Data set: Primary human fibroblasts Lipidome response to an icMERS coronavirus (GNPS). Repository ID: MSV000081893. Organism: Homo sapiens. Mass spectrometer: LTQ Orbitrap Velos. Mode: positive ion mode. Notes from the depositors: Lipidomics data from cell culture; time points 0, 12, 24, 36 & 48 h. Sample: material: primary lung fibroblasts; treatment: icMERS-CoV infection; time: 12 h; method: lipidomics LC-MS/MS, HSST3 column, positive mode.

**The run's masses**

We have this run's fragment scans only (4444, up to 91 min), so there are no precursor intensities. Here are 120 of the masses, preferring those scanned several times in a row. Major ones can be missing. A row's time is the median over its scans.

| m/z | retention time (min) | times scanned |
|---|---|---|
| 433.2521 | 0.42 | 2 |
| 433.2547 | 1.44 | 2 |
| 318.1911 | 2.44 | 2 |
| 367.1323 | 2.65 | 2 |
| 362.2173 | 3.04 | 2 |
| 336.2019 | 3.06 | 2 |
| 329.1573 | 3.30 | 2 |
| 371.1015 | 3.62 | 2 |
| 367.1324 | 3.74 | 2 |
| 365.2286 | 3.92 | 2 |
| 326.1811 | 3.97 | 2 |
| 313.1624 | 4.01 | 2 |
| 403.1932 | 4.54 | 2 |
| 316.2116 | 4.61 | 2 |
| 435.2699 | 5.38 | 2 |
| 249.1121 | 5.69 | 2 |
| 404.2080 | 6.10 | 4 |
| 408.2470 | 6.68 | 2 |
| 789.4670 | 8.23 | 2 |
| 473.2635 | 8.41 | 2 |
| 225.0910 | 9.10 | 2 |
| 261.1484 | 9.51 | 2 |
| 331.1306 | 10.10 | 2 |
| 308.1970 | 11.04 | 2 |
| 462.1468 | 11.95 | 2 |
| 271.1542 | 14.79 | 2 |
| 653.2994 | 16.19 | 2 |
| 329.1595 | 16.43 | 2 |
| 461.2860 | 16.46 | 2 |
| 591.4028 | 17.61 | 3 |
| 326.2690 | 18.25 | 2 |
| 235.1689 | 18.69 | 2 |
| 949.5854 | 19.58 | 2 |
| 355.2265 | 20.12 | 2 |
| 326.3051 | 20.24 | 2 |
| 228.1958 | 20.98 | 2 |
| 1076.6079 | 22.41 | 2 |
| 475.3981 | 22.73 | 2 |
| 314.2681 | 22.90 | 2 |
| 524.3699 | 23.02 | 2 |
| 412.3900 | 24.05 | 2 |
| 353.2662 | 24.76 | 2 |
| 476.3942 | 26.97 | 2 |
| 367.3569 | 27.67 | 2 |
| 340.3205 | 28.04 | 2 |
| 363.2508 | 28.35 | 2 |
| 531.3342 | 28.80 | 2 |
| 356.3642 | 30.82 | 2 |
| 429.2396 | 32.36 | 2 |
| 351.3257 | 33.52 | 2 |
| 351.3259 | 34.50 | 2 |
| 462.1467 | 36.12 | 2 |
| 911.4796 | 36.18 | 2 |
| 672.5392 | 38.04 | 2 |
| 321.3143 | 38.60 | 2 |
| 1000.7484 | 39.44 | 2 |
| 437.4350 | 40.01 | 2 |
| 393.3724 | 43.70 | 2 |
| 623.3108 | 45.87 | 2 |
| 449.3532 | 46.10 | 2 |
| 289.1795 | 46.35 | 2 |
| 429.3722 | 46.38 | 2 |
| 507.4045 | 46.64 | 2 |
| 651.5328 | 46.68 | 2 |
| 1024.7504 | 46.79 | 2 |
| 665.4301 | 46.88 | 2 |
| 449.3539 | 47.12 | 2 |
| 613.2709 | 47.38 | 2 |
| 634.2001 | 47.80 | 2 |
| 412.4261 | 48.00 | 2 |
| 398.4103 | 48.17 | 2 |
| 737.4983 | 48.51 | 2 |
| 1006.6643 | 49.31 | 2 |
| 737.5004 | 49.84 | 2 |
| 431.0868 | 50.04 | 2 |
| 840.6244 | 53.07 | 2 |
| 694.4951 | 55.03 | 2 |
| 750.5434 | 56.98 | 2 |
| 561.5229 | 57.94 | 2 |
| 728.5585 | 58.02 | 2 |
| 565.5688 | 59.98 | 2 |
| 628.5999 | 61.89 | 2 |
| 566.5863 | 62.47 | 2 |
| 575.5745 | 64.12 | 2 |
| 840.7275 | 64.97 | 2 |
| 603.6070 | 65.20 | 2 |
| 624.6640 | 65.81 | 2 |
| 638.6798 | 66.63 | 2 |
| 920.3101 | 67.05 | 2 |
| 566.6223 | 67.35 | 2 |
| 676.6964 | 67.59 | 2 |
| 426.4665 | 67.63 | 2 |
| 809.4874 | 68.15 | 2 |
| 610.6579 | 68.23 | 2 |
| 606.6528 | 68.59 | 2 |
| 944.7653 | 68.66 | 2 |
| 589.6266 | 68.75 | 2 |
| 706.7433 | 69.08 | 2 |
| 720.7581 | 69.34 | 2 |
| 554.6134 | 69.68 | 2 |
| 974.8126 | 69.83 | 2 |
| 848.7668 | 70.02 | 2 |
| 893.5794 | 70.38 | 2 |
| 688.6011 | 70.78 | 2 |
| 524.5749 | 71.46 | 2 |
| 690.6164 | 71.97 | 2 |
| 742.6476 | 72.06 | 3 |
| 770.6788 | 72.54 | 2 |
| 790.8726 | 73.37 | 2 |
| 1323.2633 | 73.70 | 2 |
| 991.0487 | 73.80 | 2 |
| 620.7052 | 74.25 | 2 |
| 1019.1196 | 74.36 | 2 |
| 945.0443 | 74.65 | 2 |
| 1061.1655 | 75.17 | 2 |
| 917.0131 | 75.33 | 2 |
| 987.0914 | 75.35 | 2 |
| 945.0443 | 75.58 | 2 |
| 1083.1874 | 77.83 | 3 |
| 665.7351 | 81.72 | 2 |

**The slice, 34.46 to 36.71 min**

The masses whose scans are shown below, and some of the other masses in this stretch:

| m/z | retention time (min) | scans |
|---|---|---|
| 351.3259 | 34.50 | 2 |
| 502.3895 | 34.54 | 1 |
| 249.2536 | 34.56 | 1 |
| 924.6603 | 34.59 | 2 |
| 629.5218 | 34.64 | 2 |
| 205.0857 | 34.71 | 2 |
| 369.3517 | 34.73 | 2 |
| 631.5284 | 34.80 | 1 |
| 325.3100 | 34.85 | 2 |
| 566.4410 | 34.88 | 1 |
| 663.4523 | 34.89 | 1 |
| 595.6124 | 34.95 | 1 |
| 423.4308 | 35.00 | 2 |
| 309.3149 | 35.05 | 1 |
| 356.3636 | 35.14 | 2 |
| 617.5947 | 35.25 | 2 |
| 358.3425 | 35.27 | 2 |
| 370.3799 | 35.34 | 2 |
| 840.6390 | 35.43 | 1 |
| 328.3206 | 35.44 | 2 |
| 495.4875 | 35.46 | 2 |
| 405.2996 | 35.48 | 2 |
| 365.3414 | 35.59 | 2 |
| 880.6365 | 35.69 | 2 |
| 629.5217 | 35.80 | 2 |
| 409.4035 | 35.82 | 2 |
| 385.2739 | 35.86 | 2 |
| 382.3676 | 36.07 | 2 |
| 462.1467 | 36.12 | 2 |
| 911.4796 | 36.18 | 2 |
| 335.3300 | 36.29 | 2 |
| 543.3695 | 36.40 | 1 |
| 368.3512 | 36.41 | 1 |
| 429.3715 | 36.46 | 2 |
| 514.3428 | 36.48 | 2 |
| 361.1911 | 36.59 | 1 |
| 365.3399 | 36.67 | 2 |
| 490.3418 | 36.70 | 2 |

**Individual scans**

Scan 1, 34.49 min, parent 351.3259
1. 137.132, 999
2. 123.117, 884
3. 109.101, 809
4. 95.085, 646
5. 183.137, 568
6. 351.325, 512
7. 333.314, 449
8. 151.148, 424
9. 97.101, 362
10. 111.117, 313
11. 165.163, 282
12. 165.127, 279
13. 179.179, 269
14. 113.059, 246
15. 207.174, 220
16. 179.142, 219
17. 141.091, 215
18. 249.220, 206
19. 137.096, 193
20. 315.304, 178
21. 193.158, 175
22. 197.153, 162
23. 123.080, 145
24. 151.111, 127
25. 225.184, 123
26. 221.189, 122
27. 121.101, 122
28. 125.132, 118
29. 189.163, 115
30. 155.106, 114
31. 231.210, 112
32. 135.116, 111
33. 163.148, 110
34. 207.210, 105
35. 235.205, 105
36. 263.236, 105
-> Composition C23H43O2+; not identified further.
Peaks:
351.325 C23H43O2+ precursor
333.314 C23H41O+ (loss of H2O)
315.304 C23H39+ (loss of 2 H2O)
263.236 C18H31O+ (loss of C5H12O)
249.220 C17H29O+
235.205 C16H27O+
225.184 C14H25O2+
221.189 C15H25O+
207.210 C15H27+
207.174 C14H23O+
197.153 C12H21O2+
193.158 C13H21O+
189.163 C14H21+
183.137 C11H19O2+
179.179 C13H23+
179.142 C12H19O+
165.163 C12H21+
165.127 C11H17O+
163.148 C12H19+
155.106 C9H15O2+
151.148 C11H19+
151.111 C10H15O+
141.091 C8H13O2+
137.132 C10H17+
137.096 C9H13O+
135.116 C10H15+
125.132 C9H17+
123.117 C9H15+
123.080 C8H11O+
121.101 C9H13+
113.059 C6H9O2+
111.117 C8H15+
109.101 C8H13+
97.101 C7H13+
95.085 C7H11+

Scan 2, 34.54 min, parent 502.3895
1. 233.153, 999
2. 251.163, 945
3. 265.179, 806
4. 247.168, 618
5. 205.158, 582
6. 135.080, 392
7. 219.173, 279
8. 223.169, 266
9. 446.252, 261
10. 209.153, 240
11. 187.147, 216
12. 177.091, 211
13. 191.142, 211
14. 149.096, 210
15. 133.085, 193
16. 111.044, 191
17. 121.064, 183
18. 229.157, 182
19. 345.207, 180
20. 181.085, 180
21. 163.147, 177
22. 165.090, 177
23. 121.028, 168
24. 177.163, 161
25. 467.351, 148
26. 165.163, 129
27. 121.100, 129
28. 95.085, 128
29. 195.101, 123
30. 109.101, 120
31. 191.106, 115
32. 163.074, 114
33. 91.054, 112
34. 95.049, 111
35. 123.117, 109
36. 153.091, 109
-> Losses from the precursor: H2O + NH3 to 467.351. Formula candidates: C31H52NO4+, score 0.70; C28H56NO4S+, score 0.11. Assuming C31H52NO4+: peaks explained: 467.351 C31H47O3+, 345.207 C21H29O4+, 265.179 C16H25O3+, 251.163 C15H23O3+, 247.168 C16H23O2+, 233.153 C15H21O2+, 229.157 C16H21O+, 223.169 C14H23O2+, 219.173 C15H23O+, 209.153 C13H21O2+, 205.158 C14H21O+, 195.101 C11H15O3+, 191.142 C13H19O+, 191.106 C12H15O2+, 187.147 C14H19+, 181.085 C10H13O3+, 177.163 C13H21+, 177.091 C11H13O2+, 165.163 C12H21+, 165.090 C10H13O2+, 163.147 C12H19+, 163.074 C10H11O2+, 153.091 C9H13O2+, 149.096 C10H13O+, 135.080 C9H11O+, 123.117 C9H15+, 121.100 C9H13+, 121.064 C8H9O+, 121.028 C7H5O2+, 111.044 C6H7O2+, 109.101 C8H13+, 95.085 C7H11+, 95.049 C6H7O+, 91.054 C7H7+.

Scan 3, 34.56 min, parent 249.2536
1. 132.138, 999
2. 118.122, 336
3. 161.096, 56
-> By mass alone: 132.138 C7H18NO+, 118.122 C6H16NO+.

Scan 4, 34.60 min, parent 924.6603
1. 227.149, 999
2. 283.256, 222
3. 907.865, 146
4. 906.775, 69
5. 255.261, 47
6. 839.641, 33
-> Tentative composition C48H94NO15+. Some main peaks are unassigned, so the spectrum may be mixed.

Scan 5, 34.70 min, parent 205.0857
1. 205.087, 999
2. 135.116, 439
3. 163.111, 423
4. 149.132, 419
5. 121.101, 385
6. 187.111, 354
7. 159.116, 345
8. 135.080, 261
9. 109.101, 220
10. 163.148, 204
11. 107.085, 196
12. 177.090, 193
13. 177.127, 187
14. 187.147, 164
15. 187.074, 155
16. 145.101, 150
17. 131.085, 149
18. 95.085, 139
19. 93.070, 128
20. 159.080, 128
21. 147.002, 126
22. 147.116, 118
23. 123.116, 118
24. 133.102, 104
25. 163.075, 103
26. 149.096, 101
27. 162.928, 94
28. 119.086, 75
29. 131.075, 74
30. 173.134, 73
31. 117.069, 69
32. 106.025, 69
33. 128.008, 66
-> Composition C12H13O3+; not identified further. This scan alone may not settle the call.

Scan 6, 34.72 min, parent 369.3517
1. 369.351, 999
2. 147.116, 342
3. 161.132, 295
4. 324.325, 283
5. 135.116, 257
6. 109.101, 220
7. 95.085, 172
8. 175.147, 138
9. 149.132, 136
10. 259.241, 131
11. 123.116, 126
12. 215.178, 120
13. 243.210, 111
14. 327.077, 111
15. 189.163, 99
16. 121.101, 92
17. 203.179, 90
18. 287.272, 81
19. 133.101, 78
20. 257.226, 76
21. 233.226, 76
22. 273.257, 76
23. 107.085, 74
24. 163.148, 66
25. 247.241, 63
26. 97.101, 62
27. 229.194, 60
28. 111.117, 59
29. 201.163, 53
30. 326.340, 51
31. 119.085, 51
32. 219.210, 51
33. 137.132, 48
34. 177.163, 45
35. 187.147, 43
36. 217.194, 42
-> Composition C27H45+; not identified further.
Peaks:
369.351 C27H45+ precursor
287.272 C21H35+ (loss of C6H10)
273.257 C20H33+ (loss of C7H12)
259.241 C19H31+
257.226 C19H29+
247.241 C18H31+
243.210 C18H27+
233.226 C17H29+
229.194 C17H25+
219.210 C16H27+
217.194 C16H25+
215.178 C16H23+
203.179 C15H23+
201.163 C15H21+
189.163 C14H21+
187.147 C14H19+
177.163 C13H21+
175.147 C13H19+
163.148 C12H19+
161.132 C12H17+
149.132 C11H17+
147.116 C11H15+
137.132 C10H17+
135.116 C10H15+
133.101 C10H13+
123.116 C9H15+
121.101 C9H13+
119.085 C9H11+
111.117 C8H15+
109.101 C8H13+
107.085 C8H11+
97.101 C7H13+
95.085 C7H11+

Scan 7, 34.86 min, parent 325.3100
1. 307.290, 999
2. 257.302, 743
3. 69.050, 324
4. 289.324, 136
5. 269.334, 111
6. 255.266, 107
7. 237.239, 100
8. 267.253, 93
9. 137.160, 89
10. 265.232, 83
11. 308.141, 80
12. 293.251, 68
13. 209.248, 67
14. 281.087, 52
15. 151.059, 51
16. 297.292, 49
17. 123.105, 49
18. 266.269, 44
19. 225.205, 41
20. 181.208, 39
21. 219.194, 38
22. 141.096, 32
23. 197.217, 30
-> Tentative composition C21H41O2+. This scan alone may not settle the call.

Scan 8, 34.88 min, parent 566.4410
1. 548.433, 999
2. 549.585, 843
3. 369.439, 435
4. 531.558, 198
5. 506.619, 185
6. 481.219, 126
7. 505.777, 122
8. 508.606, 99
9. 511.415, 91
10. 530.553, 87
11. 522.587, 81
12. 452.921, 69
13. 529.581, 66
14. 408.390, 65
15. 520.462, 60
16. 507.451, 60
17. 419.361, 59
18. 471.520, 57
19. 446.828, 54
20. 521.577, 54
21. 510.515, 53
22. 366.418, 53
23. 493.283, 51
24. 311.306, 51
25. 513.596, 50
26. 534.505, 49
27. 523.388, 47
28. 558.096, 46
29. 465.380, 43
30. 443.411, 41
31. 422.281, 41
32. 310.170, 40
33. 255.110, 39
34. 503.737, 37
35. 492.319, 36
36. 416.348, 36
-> Tentative composition C33H60NO6+.

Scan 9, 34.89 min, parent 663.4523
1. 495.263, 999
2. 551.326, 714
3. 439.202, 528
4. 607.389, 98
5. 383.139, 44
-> Neutral formula C42H63O4P ([M+H]+); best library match Tris(2,4-di-tert-butylphenyl)phosphate, SMILES CC(C)(C)c1ccc(OP(=O)(Oc2ccc(C(C)(C)C)cc2C(C)(C)C)Oc2ccc(C(C)(C)C)cc2C(C)(C)C)c(C(C)(C)C)c1.
Peaks:
607.389 C38H56O4P+ (loss of C4H8)
551.326 C34H48O4P+
495.263 C30H40O4P+
439.202 C26H32O4P+
383.139 C22H24O4P+

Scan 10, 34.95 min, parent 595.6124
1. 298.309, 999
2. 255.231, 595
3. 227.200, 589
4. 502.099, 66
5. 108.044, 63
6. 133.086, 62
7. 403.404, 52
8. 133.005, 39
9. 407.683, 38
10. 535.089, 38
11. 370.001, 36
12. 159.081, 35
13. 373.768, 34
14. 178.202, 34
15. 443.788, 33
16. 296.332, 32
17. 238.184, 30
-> Composition C38H79N2O2+; not identified further.
Peaks:
298.309 C19H40NO+
255.231 C16H31O2+
227.200 C14H27O2+

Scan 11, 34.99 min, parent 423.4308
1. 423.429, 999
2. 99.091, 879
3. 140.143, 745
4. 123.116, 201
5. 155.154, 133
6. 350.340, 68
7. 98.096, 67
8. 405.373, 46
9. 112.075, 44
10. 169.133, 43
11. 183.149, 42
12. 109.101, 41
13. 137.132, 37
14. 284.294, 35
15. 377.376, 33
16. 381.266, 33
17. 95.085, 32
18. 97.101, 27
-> Ion C27H55N2O+, likely [M+H]+ of C27H54N2O; structure open.
Peaks:
423.429 C27H55N2O+ precursor
350.340 C23H44NO+ (loss of C4H11N)
183.149 C10H19N2O+
169.133 C9H17N2O+
155.154 C9H19N2+
140.143 C9H18N+
137.132 C10H17+
123.116 C9H15+
112.075 C6H10NO+
109.101 C8H13+
99.091 C5H11N2+
98.096 C6H12N+
Chance of each structure for C27H54N2O [M+H]+:
N-(2,2,6,6-tetramethylpiperidin-4-yl)octadecanamide, CCCCCCCCCCCCCCCCCC(=O)NC1CC(C)(C)NC(C)(C)C1 0.46
something else 0.54

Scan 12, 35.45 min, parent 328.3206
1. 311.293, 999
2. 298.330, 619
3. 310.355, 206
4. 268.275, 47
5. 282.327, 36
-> Composition C20H42NO2+; not identified further.
Peaks:
311.293 C20H39O2+ (loss of NH3)
Chance of each structure for C20H38O2 [M+NH4]+:
oleyl acetate, CCCCCCCCC=CCCCCCCCCOC(C)=O 0.28
[(Z)-octadec-8-enyl] acetate, CCCCCCCCCC=CCCCCCCCOC(C)=O 0.06
icosane-2,11-dione, CCCCCCCCCC(=O)CCCCCCCCC(C)=O 0.04
icosane-7,14-dione, CCCCCCC(=O)CCCCCCC(=O)CCCCCC 0.03
Vaccenyl acetate, CCCCCCC=CCCCCCCCCCCOC(C)=O 0.03
something else 0.56

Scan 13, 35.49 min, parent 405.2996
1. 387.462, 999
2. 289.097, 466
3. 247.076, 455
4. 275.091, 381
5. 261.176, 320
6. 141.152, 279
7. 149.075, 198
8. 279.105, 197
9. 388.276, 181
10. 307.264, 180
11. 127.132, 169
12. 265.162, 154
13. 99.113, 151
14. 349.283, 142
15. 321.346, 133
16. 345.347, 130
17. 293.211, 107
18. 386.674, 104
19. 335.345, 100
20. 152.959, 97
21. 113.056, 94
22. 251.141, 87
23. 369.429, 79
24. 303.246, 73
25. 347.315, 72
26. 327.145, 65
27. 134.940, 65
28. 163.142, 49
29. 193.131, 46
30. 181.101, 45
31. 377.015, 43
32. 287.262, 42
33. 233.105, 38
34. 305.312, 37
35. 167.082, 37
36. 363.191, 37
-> Composition C25H41O4+; not identified further. This scan alone may not settle the call. Some main peaks are unassigned, so the spectrum may be mixed.

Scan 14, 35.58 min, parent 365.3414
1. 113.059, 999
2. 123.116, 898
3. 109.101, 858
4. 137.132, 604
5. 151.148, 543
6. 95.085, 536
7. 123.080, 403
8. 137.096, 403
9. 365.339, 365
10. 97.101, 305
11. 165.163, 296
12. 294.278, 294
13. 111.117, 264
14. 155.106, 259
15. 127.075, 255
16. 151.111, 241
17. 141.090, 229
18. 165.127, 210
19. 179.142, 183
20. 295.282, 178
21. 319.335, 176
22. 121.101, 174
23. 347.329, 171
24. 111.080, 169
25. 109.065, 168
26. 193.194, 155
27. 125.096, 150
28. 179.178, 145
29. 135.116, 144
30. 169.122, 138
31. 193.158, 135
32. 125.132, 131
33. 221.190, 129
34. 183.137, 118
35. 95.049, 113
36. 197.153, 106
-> Composition C24H45O2+; not identified further.
Peaks:
365.339 C24H45O2+ precursor
347.329 C24H43O+ (loss of H2O)
319.335 C23H43+ (loss of CH2O2)
221.190 C15H25O+
197.153 C12H21O2+
193.194 C14H25+
193.158 C13H21O+
183.137 C11H19O2+
179.178 C13H23+
179.142 C12H19O+
169.122 C10H17O2+
165.163 C12H21+
165.127 C11H17O+
155.106 C9H15O2+
151.148 C11H19+
151.111 C10H15O+
141.090 C8H13O2+
137.132 C10H17+
137.096 C9H13O+
135.116 C10H15+
127.075 C7H11O2+
125.132 C9H17+
125.096 C8H13O+
123.116 C9H15+
123.080 C8H11O+
121.101 C9H13+
113.059 C6H9O2+
111.117 C8H15+
111.080 C7H11O+
109.101 C8H13+
109.065 C7H9O+
97.101 C7H13+
95.085 C7H11+
95.049 C6H7O+

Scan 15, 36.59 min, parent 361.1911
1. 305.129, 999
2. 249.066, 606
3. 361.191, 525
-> Ion C21H30O3P+, likely [M+H]+ of C21H29O3P; structure open.
Peaks:
361.191 C21H30O3P+ precursor
305.129 C17H22O3P+ (loss of C4H8)
249.066 C13H14O3P+
Chance of each structure for C21H29O3P [M+H]+:
CC(C)(C)c1ccc(OP(C)(=O)Oc2ccc(C(C)(C)C)cc2)cc1 0.20
CC(C)(C)c1ccccc1OP(C)(=O)Oc1ccccc1C(C)(C)C (in silico) 0.04
something else 0.76

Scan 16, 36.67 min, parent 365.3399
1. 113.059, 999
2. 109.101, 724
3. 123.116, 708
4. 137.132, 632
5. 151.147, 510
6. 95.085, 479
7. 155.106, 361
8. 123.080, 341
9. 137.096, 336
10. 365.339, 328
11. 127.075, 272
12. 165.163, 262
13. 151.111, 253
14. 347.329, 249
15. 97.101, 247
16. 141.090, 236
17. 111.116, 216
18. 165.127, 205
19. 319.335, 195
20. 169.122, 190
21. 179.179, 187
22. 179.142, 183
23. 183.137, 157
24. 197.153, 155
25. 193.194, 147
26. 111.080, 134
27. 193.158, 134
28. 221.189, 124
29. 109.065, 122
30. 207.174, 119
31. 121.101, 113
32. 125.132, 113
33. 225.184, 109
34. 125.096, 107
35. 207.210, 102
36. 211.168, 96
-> Composition C24H45O2+; not identified further.
Peaks:
365.339 C24H45O2+ precursor
347.329 C24H43O+ (loss of H2O)
319.335 C23H43+ (loss of CH2O2)
225.184 C14H25O2+
221.189 C15H25O+
211.168 C13H23O2+
207.210 C15H27+
207.174 C14H23O+
197.153 C12H21O2+
193.194 C14H25+
193.158 C13H21O+
183.137 C11H19O2+
179.179 C13H23+
179.142 C12H19O+
169.122 C10H17O2+
165.163 C12H21+
165.127 C11H17O+
155.106 C9H15O2+
151.147 C11H19+
151.111 C10H15O+
141.090 C8H13O2+
137.132 C10H17+
137.096 C9H13O+
127.075 C7H11O2+
125.132 C9H17+
125.096 C8H13O+
123.116 C9H15+
123.080 C8H11O+
121.101 C9H13+
113.059 C6H9O2+
111.116 C8H15+
111.080 C7H11O+
109.101 C8H13+
109.065 C7H9O+
97.101 C7H13+
95.085 C7H11+

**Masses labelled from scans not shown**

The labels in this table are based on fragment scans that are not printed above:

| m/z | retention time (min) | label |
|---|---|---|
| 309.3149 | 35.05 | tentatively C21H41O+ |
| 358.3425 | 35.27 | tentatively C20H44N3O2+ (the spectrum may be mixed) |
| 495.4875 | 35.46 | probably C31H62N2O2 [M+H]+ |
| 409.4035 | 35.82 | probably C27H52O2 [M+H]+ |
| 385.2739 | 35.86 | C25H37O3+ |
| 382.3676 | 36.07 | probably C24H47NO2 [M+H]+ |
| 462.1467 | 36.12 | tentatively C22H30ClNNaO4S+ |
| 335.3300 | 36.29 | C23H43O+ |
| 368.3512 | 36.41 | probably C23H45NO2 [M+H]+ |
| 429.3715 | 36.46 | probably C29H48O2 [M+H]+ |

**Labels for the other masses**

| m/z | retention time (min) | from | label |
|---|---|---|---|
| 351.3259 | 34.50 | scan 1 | C23H43O2+ |
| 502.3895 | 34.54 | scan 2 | unassigned |
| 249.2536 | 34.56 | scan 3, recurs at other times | unassigned (perhaps background, or a peak's tail) |
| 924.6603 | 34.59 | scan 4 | tentatively C48H94NO15+ (the spectrum may be mixed) |
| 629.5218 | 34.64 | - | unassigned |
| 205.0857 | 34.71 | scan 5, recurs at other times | probably C12H13O3+ (perhaps background, or a peak's tail) |
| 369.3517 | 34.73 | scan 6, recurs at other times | C27H45+ (perhaps background, or a peak's tail) |
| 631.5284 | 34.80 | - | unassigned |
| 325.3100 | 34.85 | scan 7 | tentatively C21H41O2+ |
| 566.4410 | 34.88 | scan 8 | tentatively C33H60NO6+ |
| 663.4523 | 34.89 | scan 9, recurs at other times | putatively Tris(2,4-di-tert-butylphenyl)phosphate, C42H63O4P [M+H]+, usually a lab contaminant (perhaps background, or a peak's tail) |
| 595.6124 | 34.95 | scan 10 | C38H79N2O2+ |
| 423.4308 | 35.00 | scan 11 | probably C27H54N2O [M+H]+ |
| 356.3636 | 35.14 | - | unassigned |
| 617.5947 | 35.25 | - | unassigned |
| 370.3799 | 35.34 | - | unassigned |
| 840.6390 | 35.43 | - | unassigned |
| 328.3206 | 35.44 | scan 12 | C20H42NO2+ |
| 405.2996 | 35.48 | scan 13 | probably C25H41O4+ (the spectrum may be mixed) |
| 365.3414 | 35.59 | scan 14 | C24H45O2+ |
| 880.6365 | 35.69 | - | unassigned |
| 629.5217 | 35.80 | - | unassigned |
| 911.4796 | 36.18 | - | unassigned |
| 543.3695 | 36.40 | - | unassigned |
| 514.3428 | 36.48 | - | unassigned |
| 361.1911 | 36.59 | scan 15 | probably C21H29O3P [M+H]+ |
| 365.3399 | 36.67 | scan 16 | C24H45O2+ |
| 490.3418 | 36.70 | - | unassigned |